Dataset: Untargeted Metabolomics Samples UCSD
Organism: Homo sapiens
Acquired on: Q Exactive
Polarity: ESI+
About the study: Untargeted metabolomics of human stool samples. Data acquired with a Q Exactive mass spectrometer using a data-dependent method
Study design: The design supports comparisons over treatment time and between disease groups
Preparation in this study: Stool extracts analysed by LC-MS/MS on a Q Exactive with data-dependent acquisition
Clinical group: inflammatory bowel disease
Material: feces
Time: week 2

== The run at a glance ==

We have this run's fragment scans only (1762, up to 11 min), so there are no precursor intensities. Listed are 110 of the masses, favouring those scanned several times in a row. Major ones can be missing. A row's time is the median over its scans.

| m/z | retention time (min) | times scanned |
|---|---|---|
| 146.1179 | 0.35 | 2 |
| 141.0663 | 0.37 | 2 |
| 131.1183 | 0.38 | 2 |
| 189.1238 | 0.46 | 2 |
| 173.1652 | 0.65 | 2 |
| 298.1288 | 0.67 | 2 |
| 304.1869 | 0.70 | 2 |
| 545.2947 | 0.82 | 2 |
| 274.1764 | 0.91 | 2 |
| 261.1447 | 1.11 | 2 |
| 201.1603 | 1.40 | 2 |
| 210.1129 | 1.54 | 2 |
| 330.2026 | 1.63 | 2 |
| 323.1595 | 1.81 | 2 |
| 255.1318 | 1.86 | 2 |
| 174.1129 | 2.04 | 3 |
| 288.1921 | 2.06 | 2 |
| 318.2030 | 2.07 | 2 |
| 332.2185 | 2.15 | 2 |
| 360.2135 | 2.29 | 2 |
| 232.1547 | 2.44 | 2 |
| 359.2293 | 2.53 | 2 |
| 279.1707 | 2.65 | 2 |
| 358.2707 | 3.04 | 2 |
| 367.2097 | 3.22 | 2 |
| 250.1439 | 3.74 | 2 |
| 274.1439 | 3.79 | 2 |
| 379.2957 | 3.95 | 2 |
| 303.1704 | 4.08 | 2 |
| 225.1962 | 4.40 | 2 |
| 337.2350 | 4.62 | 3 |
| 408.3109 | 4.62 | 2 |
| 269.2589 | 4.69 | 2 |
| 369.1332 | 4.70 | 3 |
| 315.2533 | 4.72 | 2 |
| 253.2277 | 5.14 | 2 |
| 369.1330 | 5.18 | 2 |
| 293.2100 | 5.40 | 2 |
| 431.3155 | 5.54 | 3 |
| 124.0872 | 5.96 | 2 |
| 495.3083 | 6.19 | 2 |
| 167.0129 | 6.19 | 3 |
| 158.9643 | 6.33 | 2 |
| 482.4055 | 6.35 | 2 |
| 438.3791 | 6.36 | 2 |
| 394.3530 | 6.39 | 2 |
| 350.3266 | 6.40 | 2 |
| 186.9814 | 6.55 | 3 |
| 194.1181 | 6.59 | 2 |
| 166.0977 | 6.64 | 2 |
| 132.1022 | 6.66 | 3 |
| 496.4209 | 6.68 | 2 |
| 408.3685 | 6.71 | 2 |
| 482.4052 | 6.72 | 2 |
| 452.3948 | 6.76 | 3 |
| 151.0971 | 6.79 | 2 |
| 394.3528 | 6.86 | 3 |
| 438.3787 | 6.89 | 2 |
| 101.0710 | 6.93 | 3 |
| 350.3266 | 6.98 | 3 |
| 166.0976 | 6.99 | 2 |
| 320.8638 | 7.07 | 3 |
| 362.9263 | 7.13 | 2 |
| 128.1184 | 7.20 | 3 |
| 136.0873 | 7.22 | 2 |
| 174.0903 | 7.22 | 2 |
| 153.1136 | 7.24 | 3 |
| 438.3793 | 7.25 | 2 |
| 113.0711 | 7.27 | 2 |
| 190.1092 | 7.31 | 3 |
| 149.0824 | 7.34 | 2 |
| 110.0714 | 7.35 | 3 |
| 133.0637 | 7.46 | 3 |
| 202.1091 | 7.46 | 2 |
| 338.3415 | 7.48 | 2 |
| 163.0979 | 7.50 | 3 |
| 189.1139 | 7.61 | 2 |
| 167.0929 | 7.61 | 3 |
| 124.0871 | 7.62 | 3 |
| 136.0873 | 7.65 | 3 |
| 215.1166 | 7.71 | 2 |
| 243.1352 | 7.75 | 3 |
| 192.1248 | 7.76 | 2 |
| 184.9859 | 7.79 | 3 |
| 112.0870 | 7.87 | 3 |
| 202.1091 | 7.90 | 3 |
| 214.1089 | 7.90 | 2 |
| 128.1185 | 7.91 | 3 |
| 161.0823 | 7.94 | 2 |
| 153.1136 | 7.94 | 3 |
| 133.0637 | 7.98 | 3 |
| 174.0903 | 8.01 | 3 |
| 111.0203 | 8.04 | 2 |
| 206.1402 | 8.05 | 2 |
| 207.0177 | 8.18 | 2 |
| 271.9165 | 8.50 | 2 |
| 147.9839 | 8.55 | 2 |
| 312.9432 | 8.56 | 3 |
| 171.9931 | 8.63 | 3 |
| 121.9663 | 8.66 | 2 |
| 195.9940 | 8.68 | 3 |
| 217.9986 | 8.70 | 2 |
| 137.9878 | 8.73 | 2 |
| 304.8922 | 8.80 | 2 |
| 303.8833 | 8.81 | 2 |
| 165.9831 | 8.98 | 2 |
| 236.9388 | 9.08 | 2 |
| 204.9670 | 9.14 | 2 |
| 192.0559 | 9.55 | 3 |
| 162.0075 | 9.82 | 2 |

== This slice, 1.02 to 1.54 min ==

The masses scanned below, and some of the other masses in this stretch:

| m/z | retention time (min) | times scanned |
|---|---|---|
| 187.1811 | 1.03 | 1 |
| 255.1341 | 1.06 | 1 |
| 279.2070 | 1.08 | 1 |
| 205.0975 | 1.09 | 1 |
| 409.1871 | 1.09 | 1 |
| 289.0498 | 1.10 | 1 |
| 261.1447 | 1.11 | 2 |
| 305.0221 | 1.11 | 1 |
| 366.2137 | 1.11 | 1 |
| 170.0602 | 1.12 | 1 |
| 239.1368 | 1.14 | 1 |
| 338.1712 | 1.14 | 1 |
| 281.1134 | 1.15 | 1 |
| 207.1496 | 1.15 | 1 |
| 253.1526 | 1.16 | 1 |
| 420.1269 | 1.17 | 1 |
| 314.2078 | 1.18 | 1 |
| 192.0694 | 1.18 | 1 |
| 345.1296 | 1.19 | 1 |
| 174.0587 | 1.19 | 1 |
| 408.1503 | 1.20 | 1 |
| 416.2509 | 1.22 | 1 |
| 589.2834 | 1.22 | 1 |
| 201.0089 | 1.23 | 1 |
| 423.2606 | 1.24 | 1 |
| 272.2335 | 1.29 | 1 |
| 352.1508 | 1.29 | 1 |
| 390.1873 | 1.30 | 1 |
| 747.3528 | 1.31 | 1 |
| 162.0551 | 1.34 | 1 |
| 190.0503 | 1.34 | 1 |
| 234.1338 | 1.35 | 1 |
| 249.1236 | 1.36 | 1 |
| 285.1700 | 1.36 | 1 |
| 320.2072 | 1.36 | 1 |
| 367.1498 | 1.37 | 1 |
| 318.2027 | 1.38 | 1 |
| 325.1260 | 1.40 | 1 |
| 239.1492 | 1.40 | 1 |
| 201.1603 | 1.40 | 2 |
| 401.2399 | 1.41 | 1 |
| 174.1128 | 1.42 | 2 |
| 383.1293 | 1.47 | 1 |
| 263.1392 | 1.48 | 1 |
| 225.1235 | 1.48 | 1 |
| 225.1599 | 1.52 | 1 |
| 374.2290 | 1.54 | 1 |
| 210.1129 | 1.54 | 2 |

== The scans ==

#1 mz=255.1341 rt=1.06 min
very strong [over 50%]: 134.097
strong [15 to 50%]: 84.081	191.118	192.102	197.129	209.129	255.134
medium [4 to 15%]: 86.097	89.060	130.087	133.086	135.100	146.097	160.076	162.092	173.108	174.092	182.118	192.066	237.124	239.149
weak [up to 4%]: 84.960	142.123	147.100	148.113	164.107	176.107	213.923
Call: Composition C12H19N2O4+; not identified further.

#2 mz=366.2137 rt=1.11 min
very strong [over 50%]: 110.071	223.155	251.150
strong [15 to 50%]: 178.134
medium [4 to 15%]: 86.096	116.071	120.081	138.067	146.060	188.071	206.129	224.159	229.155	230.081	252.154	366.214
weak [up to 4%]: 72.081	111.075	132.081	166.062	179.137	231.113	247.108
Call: Peaks explained: 251.150 C12H19N4O2+, 223.155 C11H19N4O+, 110.071 C5H8N3+. Likely formula C17H27N5O4 ([M+H]+, ion C17H28N5O4+). Likely class: Carboxylic acids and derivatives.
Candidates for C17H27N5O4 [M+H]+, with the chance of each:
- CC(C)CC(NC(=O)C(N)Cc1cnc[nH]1)C(=O)N1CCCC1C(=O)O 0.44
- CCC(C)C(NC(=O)C(N)Cc1cnc[nH]1)C(=O)N1CCCC1C(=O)O 0.16
- other 0.40

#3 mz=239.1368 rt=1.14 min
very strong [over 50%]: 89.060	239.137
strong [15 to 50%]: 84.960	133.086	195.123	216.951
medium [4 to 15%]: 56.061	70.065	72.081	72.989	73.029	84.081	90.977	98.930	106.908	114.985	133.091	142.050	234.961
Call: Likely formula C10H20N2O3 ([M+Na]+, ion C10H20N2NaO3+). Likely class: Carboxylic acids and derivatives. This ion alone may not settle the call.

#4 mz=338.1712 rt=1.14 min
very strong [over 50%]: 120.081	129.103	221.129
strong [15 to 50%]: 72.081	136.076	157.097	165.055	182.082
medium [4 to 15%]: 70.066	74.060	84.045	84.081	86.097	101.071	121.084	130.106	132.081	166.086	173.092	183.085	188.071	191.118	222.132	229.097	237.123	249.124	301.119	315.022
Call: Likely formula C16H23N3O5 ([M+H]+, ion C16H24N3O5+).
Candidates for C16H23N3O5 [M+H]+, with the chance of each:
- Gly-Val-Tyr, CC(C)C(NC(=O)CN)C(=O)NC(Cc1ccc(O)cc1)C(=O)O 0.19
- Val-Gly-Tyr, CC(C)C(N)C(=O)NCC(=O)NC(Cc1ccc(O)cc1)C(=O)O 0.04
- other 0.77

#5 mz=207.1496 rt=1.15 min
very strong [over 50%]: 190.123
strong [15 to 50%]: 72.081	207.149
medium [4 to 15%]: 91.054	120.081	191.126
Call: Peaks explained: 190.123 C12H16NO+, 120.081 C8H10N+, 72.081 C4H10N+. Likely formula C12H18N2O ([M+H]+, ion C12H19N2O+). Likely class: Benzene and substituted derivatives.
Candidates for C12H18N2O [M+H]+, with the chance of each:
- N-(4-aminobutyl)-2-phenylacetamide, NCCCCNC(=O)Cc1ccccc1 (in silico) 0.22
- other 0.78

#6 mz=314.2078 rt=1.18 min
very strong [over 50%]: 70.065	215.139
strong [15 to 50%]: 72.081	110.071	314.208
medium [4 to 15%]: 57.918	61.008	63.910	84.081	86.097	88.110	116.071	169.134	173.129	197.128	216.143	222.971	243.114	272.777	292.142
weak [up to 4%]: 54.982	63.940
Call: Likely formula C15H27N3O4 ([M+H]+, ion C15H28N3O4+).
Candidates for C15H27N3O4 [M+H]+, with the chance of each:
- Val-Pro-Val, CC(C)C(N)C(=O)N1CCCC1C(=O)NC(C(=O)O)C(C)C 0.22
- Pro-Val-Val, CC(C)C(NC(=O)C(NC(=O)C1CCCN1)C(C)C)C(=O)O 0.08
- Val-Val-Pro, CC(C)C(N)C(=O)NC(C(=O)N1CCCC1C(=O)O)C(C)C 0.06
- other 0.64

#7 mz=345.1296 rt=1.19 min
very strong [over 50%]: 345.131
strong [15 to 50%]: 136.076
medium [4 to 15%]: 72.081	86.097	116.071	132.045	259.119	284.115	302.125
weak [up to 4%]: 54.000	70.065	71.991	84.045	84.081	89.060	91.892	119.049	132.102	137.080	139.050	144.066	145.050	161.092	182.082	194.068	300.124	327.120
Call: Tentative composition C14H21N2O8+. This scan alone may not settle the call.

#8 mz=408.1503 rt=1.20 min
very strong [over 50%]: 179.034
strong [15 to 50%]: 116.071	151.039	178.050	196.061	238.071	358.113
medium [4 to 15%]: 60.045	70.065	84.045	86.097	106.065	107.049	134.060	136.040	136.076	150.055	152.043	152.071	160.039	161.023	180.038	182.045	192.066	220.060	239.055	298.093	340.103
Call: Likely formula C16H25NO11 ([M+H]+, ion C16H26NO11+). Likely class: Organooxygen compounds.
Candidates for C16H25NO11 [M+H]+, with the chance of each:
- COC1(C(=O)O)CC(O)C(NC(C)=O)C(C(OC(C)=O)C(O)COC(C)=O)O1 (in silico) 0.07
- COC1(C(=O)O)CC(OC(C)=O)C(NC(C)=O)C(C(O)C(O)COC(C)=O)O1 0.03
- other 0.90

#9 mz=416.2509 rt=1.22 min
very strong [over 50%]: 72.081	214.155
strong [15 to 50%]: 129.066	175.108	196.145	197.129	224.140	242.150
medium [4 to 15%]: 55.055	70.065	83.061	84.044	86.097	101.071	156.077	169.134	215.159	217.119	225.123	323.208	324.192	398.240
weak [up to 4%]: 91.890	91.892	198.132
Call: Assigned product ions: 214.155 C10H20N3O2+, 196.145 C10H18N3O+, 72.081 C4H10N+. Likely formula C18H33N5O6 ([M+H]+, ion C18H34N5O6+).

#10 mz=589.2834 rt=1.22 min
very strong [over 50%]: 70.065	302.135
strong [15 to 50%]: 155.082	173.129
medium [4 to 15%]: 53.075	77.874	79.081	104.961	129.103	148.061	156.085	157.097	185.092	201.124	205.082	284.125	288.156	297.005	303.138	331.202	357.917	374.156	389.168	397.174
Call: Fragment formulas: 302.135 C12H20N3O6+, 173.129 C8H17N2O2+, 155.082 C7H11N2O2+, 70.065 C4H8N+. Likely formula C24H40N6O11 ([M+H]+, ion C24H41N6O11+). Likely class: Polypeptides.

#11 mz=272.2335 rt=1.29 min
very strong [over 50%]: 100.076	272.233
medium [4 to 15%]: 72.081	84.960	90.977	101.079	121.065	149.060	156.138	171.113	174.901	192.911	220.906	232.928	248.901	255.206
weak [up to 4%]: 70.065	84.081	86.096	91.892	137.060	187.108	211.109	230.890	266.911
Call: Likely formula C14H29N3O2 ([M+H]+, ion C14H30N3O2+).
Candidates for C14H29N3O2 [M+H]+, with the chance of each:
- CCCCC(=O)NCCCCNCCCNC(C)=O (in silico) 0.17
- CCC(C)C(=O)NCCCCNCCCNC(C)=O (in silico) 0.03
- other 0.80

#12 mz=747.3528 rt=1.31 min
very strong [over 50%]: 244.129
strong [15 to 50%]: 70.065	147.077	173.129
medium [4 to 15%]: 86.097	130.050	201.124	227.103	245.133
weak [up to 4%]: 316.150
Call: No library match. No formula scored well. Low-mass fragments fit 173.129 C8H17N2O2+, 147.077 C5H11N2O3+, 130.050 C5H8NO3+, 86.097 C5H12N+, 70.065 C4H8N+.

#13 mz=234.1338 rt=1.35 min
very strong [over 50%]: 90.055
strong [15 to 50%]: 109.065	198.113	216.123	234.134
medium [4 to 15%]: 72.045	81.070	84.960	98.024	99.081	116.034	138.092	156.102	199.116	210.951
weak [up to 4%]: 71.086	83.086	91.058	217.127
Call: Likely formula C10H19NO5 ([M+H]+, ion C10H20NO5+).
Candidates for C10H19NO5 [M+H]+, with the chance of each:
- CC(O)C(C)(C)C(O)C(=O)NCCC(=O)O 0.20
- CCC(C)(CO)C(O)C(=O)NCCC(=O)O (in silico) 0.10
- CC(C)(CCO)C(O)C(=O)NCCC(=O)O 0.03
- other 0.67

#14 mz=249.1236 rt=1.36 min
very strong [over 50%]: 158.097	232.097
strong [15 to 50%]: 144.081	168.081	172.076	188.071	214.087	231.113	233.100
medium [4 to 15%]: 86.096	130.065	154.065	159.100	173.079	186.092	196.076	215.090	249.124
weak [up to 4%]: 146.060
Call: Composition C13H17N2O3+; not identified further.
Candidates for C13H16N2O3 [M+H]+, with the chance of each:
- 2-amino-3-[2-(2-hydroxyethyl)-1H-indol-3-yl]propanoic acid, NC(Cc1c(CCO)[nH]c2ccccc12)C(=O)O 0.20
- other 0.80

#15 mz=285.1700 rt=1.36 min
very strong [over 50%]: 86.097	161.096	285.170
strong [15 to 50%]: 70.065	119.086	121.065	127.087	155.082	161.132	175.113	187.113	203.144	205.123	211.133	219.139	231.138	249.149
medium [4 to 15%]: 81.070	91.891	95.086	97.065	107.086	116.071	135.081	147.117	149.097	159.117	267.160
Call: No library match. No formula scored well. Precursor loses H2O to 267.160, 2 H2O to 249.149, 3 H2O to 231.138. Low-mass fragments fit 161.132 C12H17+, 127.087 C6H11N2O+, 121.065 C8H9O+, 86.097 C5H12N+, 70.065 C4H8N+.

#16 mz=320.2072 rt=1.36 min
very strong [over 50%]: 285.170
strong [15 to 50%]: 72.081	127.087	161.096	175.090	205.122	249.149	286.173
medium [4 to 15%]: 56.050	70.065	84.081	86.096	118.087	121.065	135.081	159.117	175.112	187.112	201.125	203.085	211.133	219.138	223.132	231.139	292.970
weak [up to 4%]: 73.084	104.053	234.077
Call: Fragments: 285.170 C15H25O5+, 205.122 C13H17O2+, 161.096 C11H13O+. Likely formula C15H26O6 ([M+NH4]+, ion C15H30NO6+).

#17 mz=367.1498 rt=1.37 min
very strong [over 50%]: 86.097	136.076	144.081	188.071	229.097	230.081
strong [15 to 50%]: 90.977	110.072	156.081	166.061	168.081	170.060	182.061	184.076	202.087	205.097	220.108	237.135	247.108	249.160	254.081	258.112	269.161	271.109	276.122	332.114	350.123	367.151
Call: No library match. Candidate ion formulas, none certain: C17H23N2O7+, score 0.84. Top candidate: [M+H]+ of C17H22N2O7. Precursor loses NH3 to 350.123, H2O + NH3 to 332.114, C6H10O5 to 205.097. Low-mass fragments fit 156.081 C11H10N+, 144.081 C10H10N+, 136.076 C8H10NO+, 86.097 C5H12N+.

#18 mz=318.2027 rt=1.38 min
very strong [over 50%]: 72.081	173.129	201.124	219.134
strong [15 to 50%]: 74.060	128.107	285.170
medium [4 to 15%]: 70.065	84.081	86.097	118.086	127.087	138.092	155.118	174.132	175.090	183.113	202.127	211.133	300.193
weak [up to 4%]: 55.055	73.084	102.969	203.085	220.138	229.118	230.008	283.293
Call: Likely formula C14H27N3O5 ([M+H]+, ion C14H28N3O5+).
Candidates for C14H27N3O5 [M+H]+, with the chance of each:
- Val-Thr-Val, CC(C)C(N)C(=O)NC(C(=O)NC(C(=O)O)C(C)C)C(C)O 0.49
- other 0.51

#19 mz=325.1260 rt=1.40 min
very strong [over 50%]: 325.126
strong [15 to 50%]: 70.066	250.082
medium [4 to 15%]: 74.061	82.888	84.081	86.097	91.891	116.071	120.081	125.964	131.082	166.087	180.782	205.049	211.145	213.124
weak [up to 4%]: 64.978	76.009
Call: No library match. Candidate ion formulas, none certain: C12H17N6O5+, score 0.42. Low-mass fragments fit 131.082 C5H11N2O2+, 120.081 C8H10N+, 84.081 C5H10N+, 74.061 C3H8NO+, 70.066 C4H8N+.

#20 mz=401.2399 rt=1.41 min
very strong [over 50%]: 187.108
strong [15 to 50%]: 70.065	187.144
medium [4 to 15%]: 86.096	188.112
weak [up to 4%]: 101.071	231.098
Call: Likely formula C18H32N4O6 ([M+H]+, ion C18H33N4O6+). Likely class: Polypeptides.
Candidates for C18H32N4O6 [M+H]+, with the chance of each:
- CCC(C)C(NC(=O)C(N)C(C)O)C(=O)N1CCCC1C(=O)NC(C)C(=O)O (in silico) 0.08
- CC(C)CC(NC(=O)C(N)C(C)O)C(=O)N1CCCC1C(=O)NC(C)C(=O)O (in silico) 0.06
- other 0.86

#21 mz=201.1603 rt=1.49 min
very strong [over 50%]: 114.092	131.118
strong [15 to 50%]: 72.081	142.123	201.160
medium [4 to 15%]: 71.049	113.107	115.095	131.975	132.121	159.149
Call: Likely formula C10H20N2O2 ([M+H]+, ion C10H21N2O2+).

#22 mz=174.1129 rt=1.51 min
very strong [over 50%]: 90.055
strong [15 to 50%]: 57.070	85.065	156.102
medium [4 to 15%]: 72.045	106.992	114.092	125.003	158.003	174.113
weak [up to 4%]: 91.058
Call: Fragment formulas: 90.055 C3H8NO2+, 57.070 C4H9+. Likely formula C8H15NO3 ([M+H]+, ion C8H16NO3+). Likely class: Carboxylic acids and derivatives.
Candidates for C8H15NO3 [M+H]+, with the chance of each:
- isovalerylalanine, CC(C)CC(=O)NC(C)C(=O)O 0.12
- 2-(pentanoylamino)propanoic acid, CCCCC(=O)NC(C)C(=O)O (in silico) 0.03
- other 0.85

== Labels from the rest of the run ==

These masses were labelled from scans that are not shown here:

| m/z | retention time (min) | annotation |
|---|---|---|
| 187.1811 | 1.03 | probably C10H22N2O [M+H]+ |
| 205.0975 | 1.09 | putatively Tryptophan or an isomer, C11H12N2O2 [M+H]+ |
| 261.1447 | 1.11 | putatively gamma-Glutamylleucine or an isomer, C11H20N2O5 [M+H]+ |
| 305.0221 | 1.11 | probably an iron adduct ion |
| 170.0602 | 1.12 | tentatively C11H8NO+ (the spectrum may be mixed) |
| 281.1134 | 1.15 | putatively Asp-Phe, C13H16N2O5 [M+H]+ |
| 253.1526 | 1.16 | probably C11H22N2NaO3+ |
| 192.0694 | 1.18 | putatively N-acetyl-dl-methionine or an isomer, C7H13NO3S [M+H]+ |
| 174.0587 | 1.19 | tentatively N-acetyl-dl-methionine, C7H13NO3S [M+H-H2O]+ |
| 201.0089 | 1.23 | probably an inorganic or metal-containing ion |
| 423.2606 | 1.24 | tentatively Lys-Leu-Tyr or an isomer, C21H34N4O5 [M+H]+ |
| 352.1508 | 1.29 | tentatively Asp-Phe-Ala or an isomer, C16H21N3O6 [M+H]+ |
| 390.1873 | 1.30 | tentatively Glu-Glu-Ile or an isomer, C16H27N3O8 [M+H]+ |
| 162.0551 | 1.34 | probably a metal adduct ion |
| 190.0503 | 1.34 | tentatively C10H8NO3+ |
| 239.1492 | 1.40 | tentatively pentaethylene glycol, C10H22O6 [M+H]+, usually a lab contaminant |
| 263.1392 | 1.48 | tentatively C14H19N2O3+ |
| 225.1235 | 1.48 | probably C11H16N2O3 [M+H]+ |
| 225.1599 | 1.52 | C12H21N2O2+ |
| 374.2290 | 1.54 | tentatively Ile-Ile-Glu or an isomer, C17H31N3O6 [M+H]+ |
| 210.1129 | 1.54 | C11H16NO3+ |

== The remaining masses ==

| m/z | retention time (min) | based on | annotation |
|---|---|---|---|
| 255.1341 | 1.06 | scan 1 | C12H19N2O4+ |
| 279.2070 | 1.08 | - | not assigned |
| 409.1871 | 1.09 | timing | probably [2M+H]+ of the molecule that gives 205.0975 (putatively Tryptophan or an isomer) |
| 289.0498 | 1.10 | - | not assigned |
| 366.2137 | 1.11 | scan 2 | probably C17H27N5O4 [M+H]+ |
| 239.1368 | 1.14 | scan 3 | probably C10H20N2O3 [M+Na]+ |
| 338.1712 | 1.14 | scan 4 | probably C16H23N3O5 [M+H]+ |
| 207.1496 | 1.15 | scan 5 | probably C12H18N2O [M+H]+ |
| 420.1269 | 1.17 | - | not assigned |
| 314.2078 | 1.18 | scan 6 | probably C15H27N3O4 [M+H]+ |
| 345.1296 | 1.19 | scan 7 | tentatively C14H21N2O8+ |
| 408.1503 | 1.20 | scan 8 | probably C16H25NO11 [M+H]+ |
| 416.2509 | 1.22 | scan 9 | probably C18H33N5O6 [M+H]+ |
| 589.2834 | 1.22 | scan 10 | probably C24H40N6O11 [M+H]+ |
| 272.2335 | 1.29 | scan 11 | probably C14H29N3O2 [M+H]+ |
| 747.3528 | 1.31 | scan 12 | not assigned |
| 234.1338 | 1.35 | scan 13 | probably C10H19NO5 [M+H]+ |
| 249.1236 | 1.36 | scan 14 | C13H17N2O3+ |
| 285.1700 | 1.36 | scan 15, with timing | probably [M+H-H2O]+ of the molecule that gives 320.2072 (C15H26O6) |
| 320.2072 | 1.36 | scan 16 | probably C15H26O6 [M+NH4]+ |
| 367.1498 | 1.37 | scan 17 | not assigned |
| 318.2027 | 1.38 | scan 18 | probably C14H27N3O5 [M+H]+ |
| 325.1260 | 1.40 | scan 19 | not assigned |
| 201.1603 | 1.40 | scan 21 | probably C10H20N2O2 [M+H]+ |
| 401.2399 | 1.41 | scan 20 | probably C18H32N4O6 [M+H]+ |
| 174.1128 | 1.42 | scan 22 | probably C8H15NO3 [M+H]+ |
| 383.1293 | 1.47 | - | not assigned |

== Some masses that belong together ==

- At 1.09 min, 2 masses probably come from one molecule, putatively Tryptophan or an isomer (C11H12N2O2): 205.0975 [M+H]+ and 409.1871 [2M+H]+.
- At 1.36 min, 2 masses probably come from one molecule, C15H26O6: 320.2072 [M+NH4]+ and 285.1700 [M+H-H2O]+.